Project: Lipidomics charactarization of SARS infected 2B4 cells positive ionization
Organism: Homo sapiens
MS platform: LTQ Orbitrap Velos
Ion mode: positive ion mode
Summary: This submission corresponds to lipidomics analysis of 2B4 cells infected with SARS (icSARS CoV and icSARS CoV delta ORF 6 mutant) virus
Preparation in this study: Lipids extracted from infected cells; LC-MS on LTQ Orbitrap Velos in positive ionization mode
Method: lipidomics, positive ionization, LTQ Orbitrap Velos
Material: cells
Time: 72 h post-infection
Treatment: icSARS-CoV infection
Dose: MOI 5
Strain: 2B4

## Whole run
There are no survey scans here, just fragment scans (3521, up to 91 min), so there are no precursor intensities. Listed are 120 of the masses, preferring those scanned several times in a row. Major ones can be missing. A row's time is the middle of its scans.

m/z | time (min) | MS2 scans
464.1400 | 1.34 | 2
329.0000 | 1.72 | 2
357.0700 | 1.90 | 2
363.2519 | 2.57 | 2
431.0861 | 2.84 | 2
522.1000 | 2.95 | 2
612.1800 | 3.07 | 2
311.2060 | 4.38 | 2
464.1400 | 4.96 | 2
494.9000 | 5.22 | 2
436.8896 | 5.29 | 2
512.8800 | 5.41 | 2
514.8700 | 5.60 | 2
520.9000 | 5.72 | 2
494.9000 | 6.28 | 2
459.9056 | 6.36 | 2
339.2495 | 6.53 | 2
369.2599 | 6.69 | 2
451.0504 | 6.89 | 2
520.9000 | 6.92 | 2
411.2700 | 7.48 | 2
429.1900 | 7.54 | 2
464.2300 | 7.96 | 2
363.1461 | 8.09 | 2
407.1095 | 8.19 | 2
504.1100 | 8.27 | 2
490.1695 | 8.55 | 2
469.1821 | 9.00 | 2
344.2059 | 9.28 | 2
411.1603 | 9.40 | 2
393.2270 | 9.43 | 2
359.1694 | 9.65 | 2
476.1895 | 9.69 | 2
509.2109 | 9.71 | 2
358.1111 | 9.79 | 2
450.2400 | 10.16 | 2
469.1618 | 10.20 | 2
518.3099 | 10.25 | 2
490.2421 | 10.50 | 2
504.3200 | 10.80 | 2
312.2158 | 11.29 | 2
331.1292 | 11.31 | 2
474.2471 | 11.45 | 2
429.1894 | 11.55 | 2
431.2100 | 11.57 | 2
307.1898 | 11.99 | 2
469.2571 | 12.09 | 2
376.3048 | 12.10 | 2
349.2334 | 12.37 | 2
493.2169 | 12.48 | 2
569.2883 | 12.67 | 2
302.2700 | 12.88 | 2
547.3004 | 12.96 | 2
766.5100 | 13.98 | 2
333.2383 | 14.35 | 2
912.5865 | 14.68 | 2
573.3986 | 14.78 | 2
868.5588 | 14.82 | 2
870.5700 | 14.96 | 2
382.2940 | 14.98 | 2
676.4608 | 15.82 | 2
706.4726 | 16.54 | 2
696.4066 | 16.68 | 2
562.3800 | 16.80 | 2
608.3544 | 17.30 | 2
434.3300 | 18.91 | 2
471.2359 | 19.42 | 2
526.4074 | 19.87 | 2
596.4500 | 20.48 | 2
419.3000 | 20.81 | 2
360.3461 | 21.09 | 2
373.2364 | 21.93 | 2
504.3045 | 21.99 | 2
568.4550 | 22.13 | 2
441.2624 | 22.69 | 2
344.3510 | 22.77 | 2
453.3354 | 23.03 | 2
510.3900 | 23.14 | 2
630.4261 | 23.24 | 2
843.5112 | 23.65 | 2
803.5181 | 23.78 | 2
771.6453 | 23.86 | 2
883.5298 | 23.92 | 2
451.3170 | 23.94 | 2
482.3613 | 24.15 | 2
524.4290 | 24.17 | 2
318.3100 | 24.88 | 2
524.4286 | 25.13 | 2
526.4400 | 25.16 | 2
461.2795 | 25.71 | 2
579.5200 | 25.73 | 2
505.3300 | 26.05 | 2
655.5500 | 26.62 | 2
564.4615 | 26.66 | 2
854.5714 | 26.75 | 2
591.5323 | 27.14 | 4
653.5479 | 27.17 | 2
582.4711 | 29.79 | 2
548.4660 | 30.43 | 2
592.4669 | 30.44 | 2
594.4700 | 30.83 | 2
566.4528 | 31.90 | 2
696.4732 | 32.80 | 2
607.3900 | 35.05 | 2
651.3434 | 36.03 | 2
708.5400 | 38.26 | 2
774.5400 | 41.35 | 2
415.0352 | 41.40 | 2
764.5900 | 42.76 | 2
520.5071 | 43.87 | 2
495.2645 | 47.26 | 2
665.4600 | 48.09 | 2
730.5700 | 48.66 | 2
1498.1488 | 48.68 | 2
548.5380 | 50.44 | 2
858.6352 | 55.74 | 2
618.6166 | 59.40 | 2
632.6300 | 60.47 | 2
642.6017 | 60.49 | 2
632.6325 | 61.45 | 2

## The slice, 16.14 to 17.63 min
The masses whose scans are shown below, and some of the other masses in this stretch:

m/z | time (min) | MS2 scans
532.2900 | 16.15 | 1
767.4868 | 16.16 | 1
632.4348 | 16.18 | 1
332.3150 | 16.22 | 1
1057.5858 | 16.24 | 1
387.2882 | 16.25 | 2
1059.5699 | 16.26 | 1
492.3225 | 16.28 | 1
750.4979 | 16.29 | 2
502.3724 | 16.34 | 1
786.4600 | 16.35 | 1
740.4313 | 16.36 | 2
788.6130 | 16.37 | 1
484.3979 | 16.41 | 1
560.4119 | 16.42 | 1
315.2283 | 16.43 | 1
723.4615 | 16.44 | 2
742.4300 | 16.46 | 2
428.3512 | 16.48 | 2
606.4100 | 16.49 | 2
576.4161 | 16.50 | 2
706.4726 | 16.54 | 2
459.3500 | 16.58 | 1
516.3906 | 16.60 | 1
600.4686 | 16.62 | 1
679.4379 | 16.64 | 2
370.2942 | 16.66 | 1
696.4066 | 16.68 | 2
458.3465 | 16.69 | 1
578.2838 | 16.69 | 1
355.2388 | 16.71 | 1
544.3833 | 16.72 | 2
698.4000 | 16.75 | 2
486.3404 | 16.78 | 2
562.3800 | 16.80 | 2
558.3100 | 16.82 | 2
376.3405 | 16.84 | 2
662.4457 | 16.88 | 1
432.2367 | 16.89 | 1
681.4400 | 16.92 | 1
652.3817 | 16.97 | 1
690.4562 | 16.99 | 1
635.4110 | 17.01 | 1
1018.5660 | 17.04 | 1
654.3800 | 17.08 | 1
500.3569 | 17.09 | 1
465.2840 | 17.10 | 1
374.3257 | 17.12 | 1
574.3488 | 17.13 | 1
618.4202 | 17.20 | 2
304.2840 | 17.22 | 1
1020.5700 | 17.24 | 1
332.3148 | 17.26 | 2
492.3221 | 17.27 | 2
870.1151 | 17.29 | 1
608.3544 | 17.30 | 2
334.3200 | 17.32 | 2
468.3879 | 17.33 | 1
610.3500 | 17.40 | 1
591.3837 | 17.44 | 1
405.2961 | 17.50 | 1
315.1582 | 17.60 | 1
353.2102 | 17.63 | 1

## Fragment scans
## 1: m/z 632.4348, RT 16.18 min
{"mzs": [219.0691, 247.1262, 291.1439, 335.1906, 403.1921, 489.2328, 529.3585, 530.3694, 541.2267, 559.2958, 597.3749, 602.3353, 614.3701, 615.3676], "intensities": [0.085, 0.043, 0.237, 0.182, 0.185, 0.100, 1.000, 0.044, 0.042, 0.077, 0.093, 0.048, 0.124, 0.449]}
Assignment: Best ion formula, uncertain: C33H62NO10+. This scan alone may not settle the call. (p = 0.85).
Annotated peaks:
291.1439 C13H23O7+
529.3585 C28H51NO8+•
530.3694 C28H52NO8+ loss of C5H10O2

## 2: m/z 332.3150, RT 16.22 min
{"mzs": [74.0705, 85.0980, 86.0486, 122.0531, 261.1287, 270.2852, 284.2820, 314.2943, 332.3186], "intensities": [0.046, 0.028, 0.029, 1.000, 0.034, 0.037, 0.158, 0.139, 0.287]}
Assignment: Ion formula C19H42NO3+; adduct and structure open. This scan alone may not settle the call. Some main peaks are unassigned, so the spectrum may be mixed.

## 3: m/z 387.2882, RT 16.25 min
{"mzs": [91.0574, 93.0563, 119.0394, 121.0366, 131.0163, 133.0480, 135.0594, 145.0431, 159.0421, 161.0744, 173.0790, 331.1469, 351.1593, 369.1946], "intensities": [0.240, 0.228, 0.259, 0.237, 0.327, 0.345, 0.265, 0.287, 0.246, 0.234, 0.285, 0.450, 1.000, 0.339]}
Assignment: Ion formula C25H39O3+; adduct and structure open. This scan alone may not settle the call. Some main peaks are unassigned, so the spectrum may be mixed.

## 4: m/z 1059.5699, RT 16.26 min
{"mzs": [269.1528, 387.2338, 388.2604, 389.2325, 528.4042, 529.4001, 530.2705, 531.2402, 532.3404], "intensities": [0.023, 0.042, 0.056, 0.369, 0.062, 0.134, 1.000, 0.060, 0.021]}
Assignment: Best ion formula, uncertain: C52H89N2O16P2+. Another ion of the same compound would help confirm this. Some main peaks are unassigned, so the spectrum may be mixed.

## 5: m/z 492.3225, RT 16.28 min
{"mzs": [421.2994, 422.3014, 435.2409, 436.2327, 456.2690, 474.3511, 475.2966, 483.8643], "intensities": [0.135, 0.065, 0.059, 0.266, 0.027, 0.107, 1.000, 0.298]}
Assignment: Best ion formula, uncertain: C28H47NO4P+. Another ion of the same compound would help confirm this. (p = 0.62).
Annotated peaks:
475.2966 C28H44O4P+ loss of NH3

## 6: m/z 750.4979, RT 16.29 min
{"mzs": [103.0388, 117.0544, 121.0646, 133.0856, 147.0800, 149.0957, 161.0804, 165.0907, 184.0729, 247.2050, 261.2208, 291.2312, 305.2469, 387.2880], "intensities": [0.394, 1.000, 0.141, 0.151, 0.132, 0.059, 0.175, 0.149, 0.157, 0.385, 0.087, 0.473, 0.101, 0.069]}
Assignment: [M+NH4]+ of C38H68O13, probably CCCCCCCCCc1ccc(OCCOCCOCCOCCOCCOCCOCCOCCOCCOCCOCC(=O)OC)cc1. (p = 0.72).
Possible structures for C38H68O13 [M+NH4]+ (probability):
0.72 CCCCCCCCCc1ccc(OCCOCCOCCOCCOCCOCCOCCOCCOCCOCCOCC(=O)OC)cc1
0.05 CCCCCCCCCc1ccc(OCCOCCOCCOCCOCCOCCOCCOCCOCCOCCOCCC(=O)O)cc1
0.23 other
Annotated peaks:
103.0388 C4H7O3+ from *COCC(=O)OC
117.0544 C5H9O3+ from *CCOCC(=O)OC
121.0646 C8H9O+
133.0856 C6H13O3+
147.0800 C10H11O+
149.0957 C10H13O+
161.0804 C7H13O4+ from *CCOCCOCC(=O)OC
165.0907 C10H13O2+
247.2050 C17H27O+ from *CCOc1ccc(CCCCCCCCC)cc1
261.2208 C18H29O+
291.2312 C19H31O2+ from *CCOCCOc1ccc(CCCCCCCCC)cc1
305.2469 C20H33O2+
387.2880 C25H39O3+

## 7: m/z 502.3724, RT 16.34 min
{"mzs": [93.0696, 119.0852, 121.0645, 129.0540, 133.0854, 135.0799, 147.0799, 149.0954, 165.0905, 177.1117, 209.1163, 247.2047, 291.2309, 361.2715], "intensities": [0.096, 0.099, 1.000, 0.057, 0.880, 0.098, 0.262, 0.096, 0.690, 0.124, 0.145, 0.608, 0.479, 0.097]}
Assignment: [M+NH4]+ of C27H48O7; a weak lead is CCCCCCCCCc1ccc(OCCOCCOCCOCCOCCOCCO)cc1 or something close to it. (p = 0.51).
Possible structures for C27H48O7 [M+NH4]+ (probability):
0.37 CCCCCCCCCc1ccc(OCCOCCOCCOCCOCCOCCO)cc1
0.29 CCCCCCC(C)(C)c1ccc(OCCOCCOCCOCCOCCOCCO)cc1
0.04 CCC(C)CCC(CC)c1ccc(OCCOCCOCCOCCOCCOCCO)cc1
0.30 other
Annotated peaks:
93.0696 C7H9+
119.0852 C9H11+
121.0645 C8H9O+
129.0540 C6H9O3+
135.0799 C9H11O+
147.0799 C10H11O+
149.0954 C10H13O+
165.0905 C10H13O2+
209.1163 C12H17O3+
247.2047 C17H27O+

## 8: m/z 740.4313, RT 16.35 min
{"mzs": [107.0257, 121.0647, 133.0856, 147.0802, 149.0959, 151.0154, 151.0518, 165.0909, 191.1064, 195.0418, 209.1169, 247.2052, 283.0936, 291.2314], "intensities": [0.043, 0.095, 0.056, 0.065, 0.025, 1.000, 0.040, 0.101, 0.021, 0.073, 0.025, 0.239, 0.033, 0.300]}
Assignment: Small ions: 121.0647 C8H9O+. Tentative formulas, best first: C35H67NO13P+ 0.21.

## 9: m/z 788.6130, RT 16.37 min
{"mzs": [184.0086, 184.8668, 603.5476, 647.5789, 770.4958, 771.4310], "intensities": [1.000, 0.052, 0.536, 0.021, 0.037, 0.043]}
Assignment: Best ion formula, uncertain: C44H87NO8P+.

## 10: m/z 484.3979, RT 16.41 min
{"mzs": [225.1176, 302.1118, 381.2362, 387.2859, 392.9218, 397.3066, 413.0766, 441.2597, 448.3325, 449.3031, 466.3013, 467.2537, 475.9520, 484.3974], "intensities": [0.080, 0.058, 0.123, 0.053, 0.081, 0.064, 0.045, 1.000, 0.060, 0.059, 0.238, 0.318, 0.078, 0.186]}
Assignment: Best ion formula, uncertain: C28H54NO5+. This scan alone may not settle the call. Some main peaks are unassigned, so the spectrum may be mixed.

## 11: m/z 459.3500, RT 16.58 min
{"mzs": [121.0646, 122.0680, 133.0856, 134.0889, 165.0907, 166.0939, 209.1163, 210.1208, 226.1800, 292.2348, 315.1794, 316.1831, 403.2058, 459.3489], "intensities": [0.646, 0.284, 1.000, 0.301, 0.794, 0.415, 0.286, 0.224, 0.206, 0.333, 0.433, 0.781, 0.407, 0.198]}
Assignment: Unassigned.

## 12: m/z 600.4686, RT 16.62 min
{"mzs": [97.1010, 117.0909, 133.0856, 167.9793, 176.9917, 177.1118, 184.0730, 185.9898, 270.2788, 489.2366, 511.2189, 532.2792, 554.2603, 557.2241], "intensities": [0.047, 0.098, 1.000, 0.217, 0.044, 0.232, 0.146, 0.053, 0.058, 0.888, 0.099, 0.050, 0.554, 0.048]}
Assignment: [M+NH4]+ of C30H62O10; probably Polidocanol, CCCCCCCCCCCCOCCOCCOCCOCCOCCOCCOCCOCCOCCO or a near isomer.

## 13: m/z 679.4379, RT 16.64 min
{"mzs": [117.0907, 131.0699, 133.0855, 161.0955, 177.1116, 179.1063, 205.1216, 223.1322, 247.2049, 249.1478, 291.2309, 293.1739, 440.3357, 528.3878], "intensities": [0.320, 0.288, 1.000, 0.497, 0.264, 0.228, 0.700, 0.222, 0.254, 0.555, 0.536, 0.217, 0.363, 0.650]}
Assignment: Best ion formula, uncertain: C33H63N2O12+. (p = 0.56).
Annotated peaks:
117.0907 C6H13O2+
131.0699 C6H11O3+
133.0855 C6H13O3+
161.0955 C11H13O+
177.1116 C8H17O4+
179.1063 C11H15O2+
205.1216 C13H17O2+
223.1322 C13H19O3+
247.2049 C17H27O+
249.1478 C15H21O3+
291.2309 C19H31O2+
293.1739 C17H25O4+
440.3357 C25H46NO5+
528.3878 C29H54NO7+ loss of C4H9NO5

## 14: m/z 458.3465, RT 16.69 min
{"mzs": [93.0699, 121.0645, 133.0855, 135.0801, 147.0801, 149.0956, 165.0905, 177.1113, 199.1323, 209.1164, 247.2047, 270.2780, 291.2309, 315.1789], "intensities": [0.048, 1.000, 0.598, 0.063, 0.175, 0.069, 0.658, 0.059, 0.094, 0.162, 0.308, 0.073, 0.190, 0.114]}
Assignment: [M+NH4]+ of C25H44O6; a weak lead is CCCCCCC(C)(C)c1ccc(OCCOCCOCCOCCOCCO)cc1 or something close to it. (p = 0.52).
Possible structures for C25H44O6 [M+NH4]+ (probability):
0.32 CCCCCCC(C)(C)c1ccc(OCCOCCOCCOCCOCCO)cc1
0.11 CCCCCCCCCc1ccc(OCCOCCOCCOCCOCCO)cc1
0.04 CCCCCC(C)(CC)c1ccc(OCCOCCOCCOCCOCCO)cc1
0.04 CCC(C)CCC(CC)c1ccc(OCCOCCOCCOCCOCCO)cc1
0.49 other
Annotated peaks:
93.0699 C7H9+
121.0645 C8H9O+
135.0801 C9H11O+
147.0801 C10H11O+
149.0956 C10H13O+
165.0905 C10H13O2+
199.1323 C11H19O3+
209.1164 C12H17O3+
247.2047 C17H27O+
270.2780 C17H36NO+ loss of C8H12O5
315.1789 C16H27O6+ loss of C9H21N

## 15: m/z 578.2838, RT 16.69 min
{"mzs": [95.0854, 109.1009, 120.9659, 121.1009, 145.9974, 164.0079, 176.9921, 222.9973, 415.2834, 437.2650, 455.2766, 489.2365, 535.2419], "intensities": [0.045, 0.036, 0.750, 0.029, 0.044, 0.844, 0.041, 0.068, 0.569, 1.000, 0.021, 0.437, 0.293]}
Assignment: Best ion formula, uncertain: C28H46NNaO8P+.
Annotated peaks:
95.0854 C7H11+
145.9974 C2H6NNaO3P+
164.0079 C2H8NNaO4P+
176.9921 C3H7NaO5P+
222.9973 C4H9NaO7P+
437.2650 C26H38NaO4+ loss of C2H8NO4P
535.2419 C26H41NaO8P+ loss of C2H5N

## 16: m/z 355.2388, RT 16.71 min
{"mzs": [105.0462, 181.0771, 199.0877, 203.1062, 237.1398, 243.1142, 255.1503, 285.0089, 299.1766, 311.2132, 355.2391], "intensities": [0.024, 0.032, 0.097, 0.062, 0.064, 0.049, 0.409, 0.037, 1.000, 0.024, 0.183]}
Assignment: Reads as calcium adduct ion (CaC18H37NO3+). (p = 0.71)

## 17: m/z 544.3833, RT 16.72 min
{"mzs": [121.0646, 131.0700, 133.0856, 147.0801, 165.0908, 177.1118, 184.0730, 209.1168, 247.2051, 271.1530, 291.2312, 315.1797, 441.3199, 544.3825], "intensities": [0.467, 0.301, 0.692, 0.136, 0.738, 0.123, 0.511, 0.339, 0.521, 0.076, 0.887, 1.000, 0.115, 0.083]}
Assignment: Tentative formulas, best first: C29H54NO8+ 0.75. If C29H54NO8+: fragments: 441.3199 C25H45O6+, 315.1797 C16H27O6+, 291.2312 C19H31O2+, 271.1530 C14H23O5+, 247.2051 C17H27O+, 209.1168 C12H17O3+, 165.0908 C10H13O2+, 147.0801 C10H11O+, 131.0700 C6H11O3+, 121.0646 C8H9O+.

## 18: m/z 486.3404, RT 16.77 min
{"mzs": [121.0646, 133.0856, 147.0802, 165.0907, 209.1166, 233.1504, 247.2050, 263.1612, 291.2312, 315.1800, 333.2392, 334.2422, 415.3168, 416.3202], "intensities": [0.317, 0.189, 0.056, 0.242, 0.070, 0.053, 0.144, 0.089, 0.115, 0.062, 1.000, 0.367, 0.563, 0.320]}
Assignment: Ion C26H48NO7+, likely [M+NH4]+ of C26H44O7; structure open. Some main peaks are unassigned, so the spectrum may be mixed.

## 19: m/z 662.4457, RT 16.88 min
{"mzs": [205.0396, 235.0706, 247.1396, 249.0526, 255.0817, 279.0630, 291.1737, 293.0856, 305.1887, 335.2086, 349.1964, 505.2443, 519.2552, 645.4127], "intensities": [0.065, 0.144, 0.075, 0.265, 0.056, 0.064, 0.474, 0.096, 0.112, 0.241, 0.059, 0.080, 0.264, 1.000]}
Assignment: Ion formula C34H64NO11+; adduct and structure open. This scan alone may not settle the call.

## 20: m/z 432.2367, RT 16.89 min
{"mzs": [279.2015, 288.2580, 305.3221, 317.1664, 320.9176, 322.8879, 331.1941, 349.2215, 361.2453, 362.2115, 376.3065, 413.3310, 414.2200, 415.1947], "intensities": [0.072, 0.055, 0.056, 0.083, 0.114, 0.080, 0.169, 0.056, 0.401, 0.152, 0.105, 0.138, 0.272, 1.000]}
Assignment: Best ion formula, uncertain: C24H34NO6+. This scan alone may not settle the call. Some main peaks are unassigned, so the spectrum may be mixed.

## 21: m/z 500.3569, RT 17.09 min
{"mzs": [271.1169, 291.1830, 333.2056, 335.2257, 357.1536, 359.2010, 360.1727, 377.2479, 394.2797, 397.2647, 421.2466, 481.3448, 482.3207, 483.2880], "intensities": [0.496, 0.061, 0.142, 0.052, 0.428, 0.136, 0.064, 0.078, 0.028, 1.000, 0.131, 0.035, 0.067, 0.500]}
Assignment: Best ion formula, uncertain: C27H50NO7+. This scan alone may not settle the call.

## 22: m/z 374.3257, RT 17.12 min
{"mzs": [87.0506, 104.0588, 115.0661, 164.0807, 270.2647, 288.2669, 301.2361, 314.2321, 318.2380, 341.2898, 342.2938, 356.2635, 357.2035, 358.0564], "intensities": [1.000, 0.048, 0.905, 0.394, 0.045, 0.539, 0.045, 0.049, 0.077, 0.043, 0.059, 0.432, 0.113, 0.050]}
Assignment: Best ion formula, uncertain: C21H44NO4+. This scan alone may not settle the call. Some main peaks are unassigned, so the spectrum may be mixed.

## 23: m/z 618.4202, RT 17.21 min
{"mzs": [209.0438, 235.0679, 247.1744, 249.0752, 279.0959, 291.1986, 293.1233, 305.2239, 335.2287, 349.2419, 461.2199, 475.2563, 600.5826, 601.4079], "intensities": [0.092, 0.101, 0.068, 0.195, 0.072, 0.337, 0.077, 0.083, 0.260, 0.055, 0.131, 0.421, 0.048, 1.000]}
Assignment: Best ion formula, uncertain: C32H60NO10+. This scan alone may not settle the call.

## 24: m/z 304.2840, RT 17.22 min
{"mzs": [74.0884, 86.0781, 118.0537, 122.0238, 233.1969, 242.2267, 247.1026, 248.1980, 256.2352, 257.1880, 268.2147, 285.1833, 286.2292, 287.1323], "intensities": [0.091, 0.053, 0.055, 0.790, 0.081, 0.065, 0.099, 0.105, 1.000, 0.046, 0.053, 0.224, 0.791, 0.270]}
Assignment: Best ion formula, uncertain: C17H38NO3+. This scan alone may not settle the call. Some main peaks are unassigned, so the spectrum may be mixed.

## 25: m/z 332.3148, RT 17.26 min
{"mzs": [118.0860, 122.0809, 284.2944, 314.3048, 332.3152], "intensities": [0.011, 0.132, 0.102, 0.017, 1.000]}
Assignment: Best ion formula, uncertain: C19H42NO3+. (p = 0.62).
Annotated peaks:
118.0860 C5H12NO2+
122.0809 C4H12NO3+
284.2944 C18H38NO+ loss of CH4O2
314.3048 C19H40NO2+ loss of H2O
332.3152 C19H42NO3+ (precursor)

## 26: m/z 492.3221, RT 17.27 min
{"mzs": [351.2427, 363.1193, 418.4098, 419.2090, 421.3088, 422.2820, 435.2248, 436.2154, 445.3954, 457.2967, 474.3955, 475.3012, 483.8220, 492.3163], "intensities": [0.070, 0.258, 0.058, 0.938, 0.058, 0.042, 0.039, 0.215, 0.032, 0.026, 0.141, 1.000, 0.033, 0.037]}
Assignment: Best ion formula, uncertain: C28H47NO4P+. Another ion of the same compound would help confirm this. Some main peaks are unassigned, so the spectrum may be mixed.

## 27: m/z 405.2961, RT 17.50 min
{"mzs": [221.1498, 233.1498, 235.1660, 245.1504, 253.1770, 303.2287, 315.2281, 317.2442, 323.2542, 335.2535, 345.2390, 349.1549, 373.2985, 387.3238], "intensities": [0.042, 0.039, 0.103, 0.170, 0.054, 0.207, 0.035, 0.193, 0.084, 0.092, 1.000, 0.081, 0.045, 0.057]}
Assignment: Best ion formula, uncertain: C23H42NaO4+. Another ion of the same compound would help confirm this. (p = 0.64).
Annotated peaks:
221.1498 C12H22NaO2+ loss of C11H20O2
235.1660 C13H24NaO2+ loss of C10H18O2
245.1504 C14H22NaO2+ loss of C9H20O2
253.1770 C13H26NaO3+ loss of C10H16O
303.2287 C18H32NaO2+ loss of C5H10O2
317.2442 C19H34NaO2+ loss of C4H8O2
323.2542 C18H36NaO3+ loss of C5H6O
335.2535 C19H36NaO3+ loss of C4H6O
345.2390 C20H34NaO3+ loss of C3H8O

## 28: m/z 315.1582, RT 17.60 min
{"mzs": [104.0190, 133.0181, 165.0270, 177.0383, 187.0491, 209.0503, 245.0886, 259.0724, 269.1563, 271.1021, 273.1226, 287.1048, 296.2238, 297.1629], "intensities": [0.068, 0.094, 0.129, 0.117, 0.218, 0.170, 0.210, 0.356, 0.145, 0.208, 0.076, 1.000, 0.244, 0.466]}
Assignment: Best ion formula, uncertain: C19H23O4+. This scan alone may not settle the call. Some main peaks are unassigned, so the spectrum may be mixed.

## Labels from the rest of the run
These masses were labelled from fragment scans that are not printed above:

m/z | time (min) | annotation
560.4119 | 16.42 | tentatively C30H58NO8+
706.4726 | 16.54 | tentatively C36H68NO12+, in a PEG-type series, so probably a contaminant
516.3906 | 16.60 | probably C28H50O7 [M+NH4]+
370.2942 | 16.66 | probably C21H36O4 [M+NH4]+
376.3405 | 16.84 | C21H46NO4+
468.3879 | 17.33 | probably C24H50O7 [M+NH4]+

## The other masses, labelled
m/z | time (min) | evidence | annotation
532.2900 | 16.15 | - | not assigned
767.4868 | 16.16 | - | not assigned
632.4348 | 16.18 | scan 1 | tentatively C33H62NO10+
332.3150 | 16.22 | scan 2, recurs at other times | probably C19H42NO3+ (the spectrum may be mixed) (perhaps background, or a peak's tail)
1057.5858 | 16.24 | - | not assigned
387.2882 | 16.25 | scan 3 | probably C25H39O3+ (the spectrum may be mixed)
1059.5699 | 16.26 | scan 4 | tentatively C52H89N2O16P2+ (the spectrum may be mixed)
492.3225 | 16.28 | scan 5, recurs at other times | tentatively C28H47NO4P+ (perhaps background, or a peak's tail)
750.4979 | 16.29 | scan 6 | likely CCCCCCCCCc1ccc(OCCOCCOCCOCCOCCOCCOCCOCCOCCOCCOCC(=O)OC)cc1, C38H68O13 [M+NH4]+, usually a lab contaminant
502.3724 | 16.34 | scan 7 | tentatively CCCCCCCCCc1ccc(OCCOCCOCCOCCOCCOCCO)cc1 or an isomer, C27H48O7 [M+NH4]+, usually a lab contaminant
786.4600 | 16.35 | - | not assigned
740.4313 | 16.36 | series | likely a PEG-type polymer or detergent, one of a series with steps of C2H4O
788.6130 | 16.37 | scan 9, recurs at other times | tentatively C44H87NO8P+ (perhaps background, or a peak's tail)
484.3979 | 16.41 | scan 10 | tentatively C28H54NO5+ (the spectrum may be mixed)
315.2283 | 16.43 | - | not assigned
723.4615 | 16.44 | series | likely a PEG-type polymer or detergent, one of a series with steps of C2H4O
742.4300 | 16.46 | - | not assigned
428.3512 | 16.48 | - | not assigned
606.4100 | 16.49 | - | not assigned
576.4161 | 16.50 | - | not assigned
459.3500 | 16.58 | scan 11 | not assigned
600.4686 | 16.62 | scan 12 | likely Polidocanol or an isomer, C30H62O10 [M+NH4]+, usually a lab contaminant
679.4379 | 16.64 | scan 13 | tentatively C33H63N2O12+
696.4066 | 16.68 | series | likely a PEG-type polymer or detergent, one of a series with steps of C2H4O
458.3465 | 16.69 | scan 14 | tentatively CCCCCCC(C)(C)c1ccc(OCCOCCOCCOCCOCCO)cc1 or an isomer, C25H44O6 [M+NH4]+, usually a lab contaminant
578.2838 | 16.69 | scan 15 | tentatively C28H46NNaO8P+
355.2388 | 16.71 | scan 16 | probably a calcium adduct ion
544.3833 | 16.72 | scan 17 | not assigned
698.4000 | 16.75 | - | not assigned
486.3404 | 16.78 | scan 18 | probably C26H44O7 [M+NH4]+ (the spectrum may be mixed)
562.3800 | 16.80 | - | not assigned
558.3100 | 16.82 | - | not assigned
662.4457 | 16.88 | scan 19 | probably C34H64NO11+, in a PEG-type series, so probably a contaminant
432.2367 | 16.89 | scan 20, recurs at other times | tentatively C24H34NO6+ (the spectrum may be mixed) (perhaps background, or a peak's tail)
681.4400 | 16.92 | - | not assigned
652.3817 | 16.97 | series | likely a PEG-type polymer or detergent, one of a series with steps of C2H4O
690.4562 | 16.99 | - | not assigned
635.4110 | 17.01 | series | likely a PEG-type polymer or detergent, one of a series with steps of C2H4O
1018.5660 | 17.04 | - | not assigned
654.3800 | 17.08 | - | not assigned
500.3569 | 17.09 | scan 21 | tentatively C27H50NO7+
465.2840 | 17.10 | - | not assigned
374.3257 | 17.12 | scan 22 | tentatively C21H44NO4+ (the spectrum may be mixed)
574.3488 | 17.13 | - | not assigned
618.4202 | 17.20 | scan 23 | tentatively C32H60NO10+, in a PEG-type series, so probably a contaminant
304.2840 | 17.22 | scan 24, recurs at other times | tentatively C17H38NO3+ (the spectrum may be mixed) (perhaps background, or a peak's tail)
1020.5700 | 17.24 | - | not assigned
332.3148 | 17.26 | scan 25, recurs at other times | tentatively C19H42NO3+ (perhaps background, or a peak's tail)
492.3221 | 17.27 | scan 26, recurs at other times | tentatively C28H47NO4P+ (the spectrum may be mixed) (perhaps background, or a peak's tail)
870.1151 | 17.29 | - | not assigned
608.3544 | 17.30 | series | likely a PEG-type polymer or detergent, one of a series with steps of C2H4O
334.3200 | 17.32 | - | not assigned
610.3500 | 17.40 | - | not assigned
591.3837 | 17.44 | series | likely a PEG-type polymer or detergent, one of a series with steps of C2H4O
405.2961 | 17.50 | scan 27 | tentatively C23H42NaO4+
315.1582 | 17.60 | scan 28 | tentatively C19H23O4+ (the spectrum may be mixed)
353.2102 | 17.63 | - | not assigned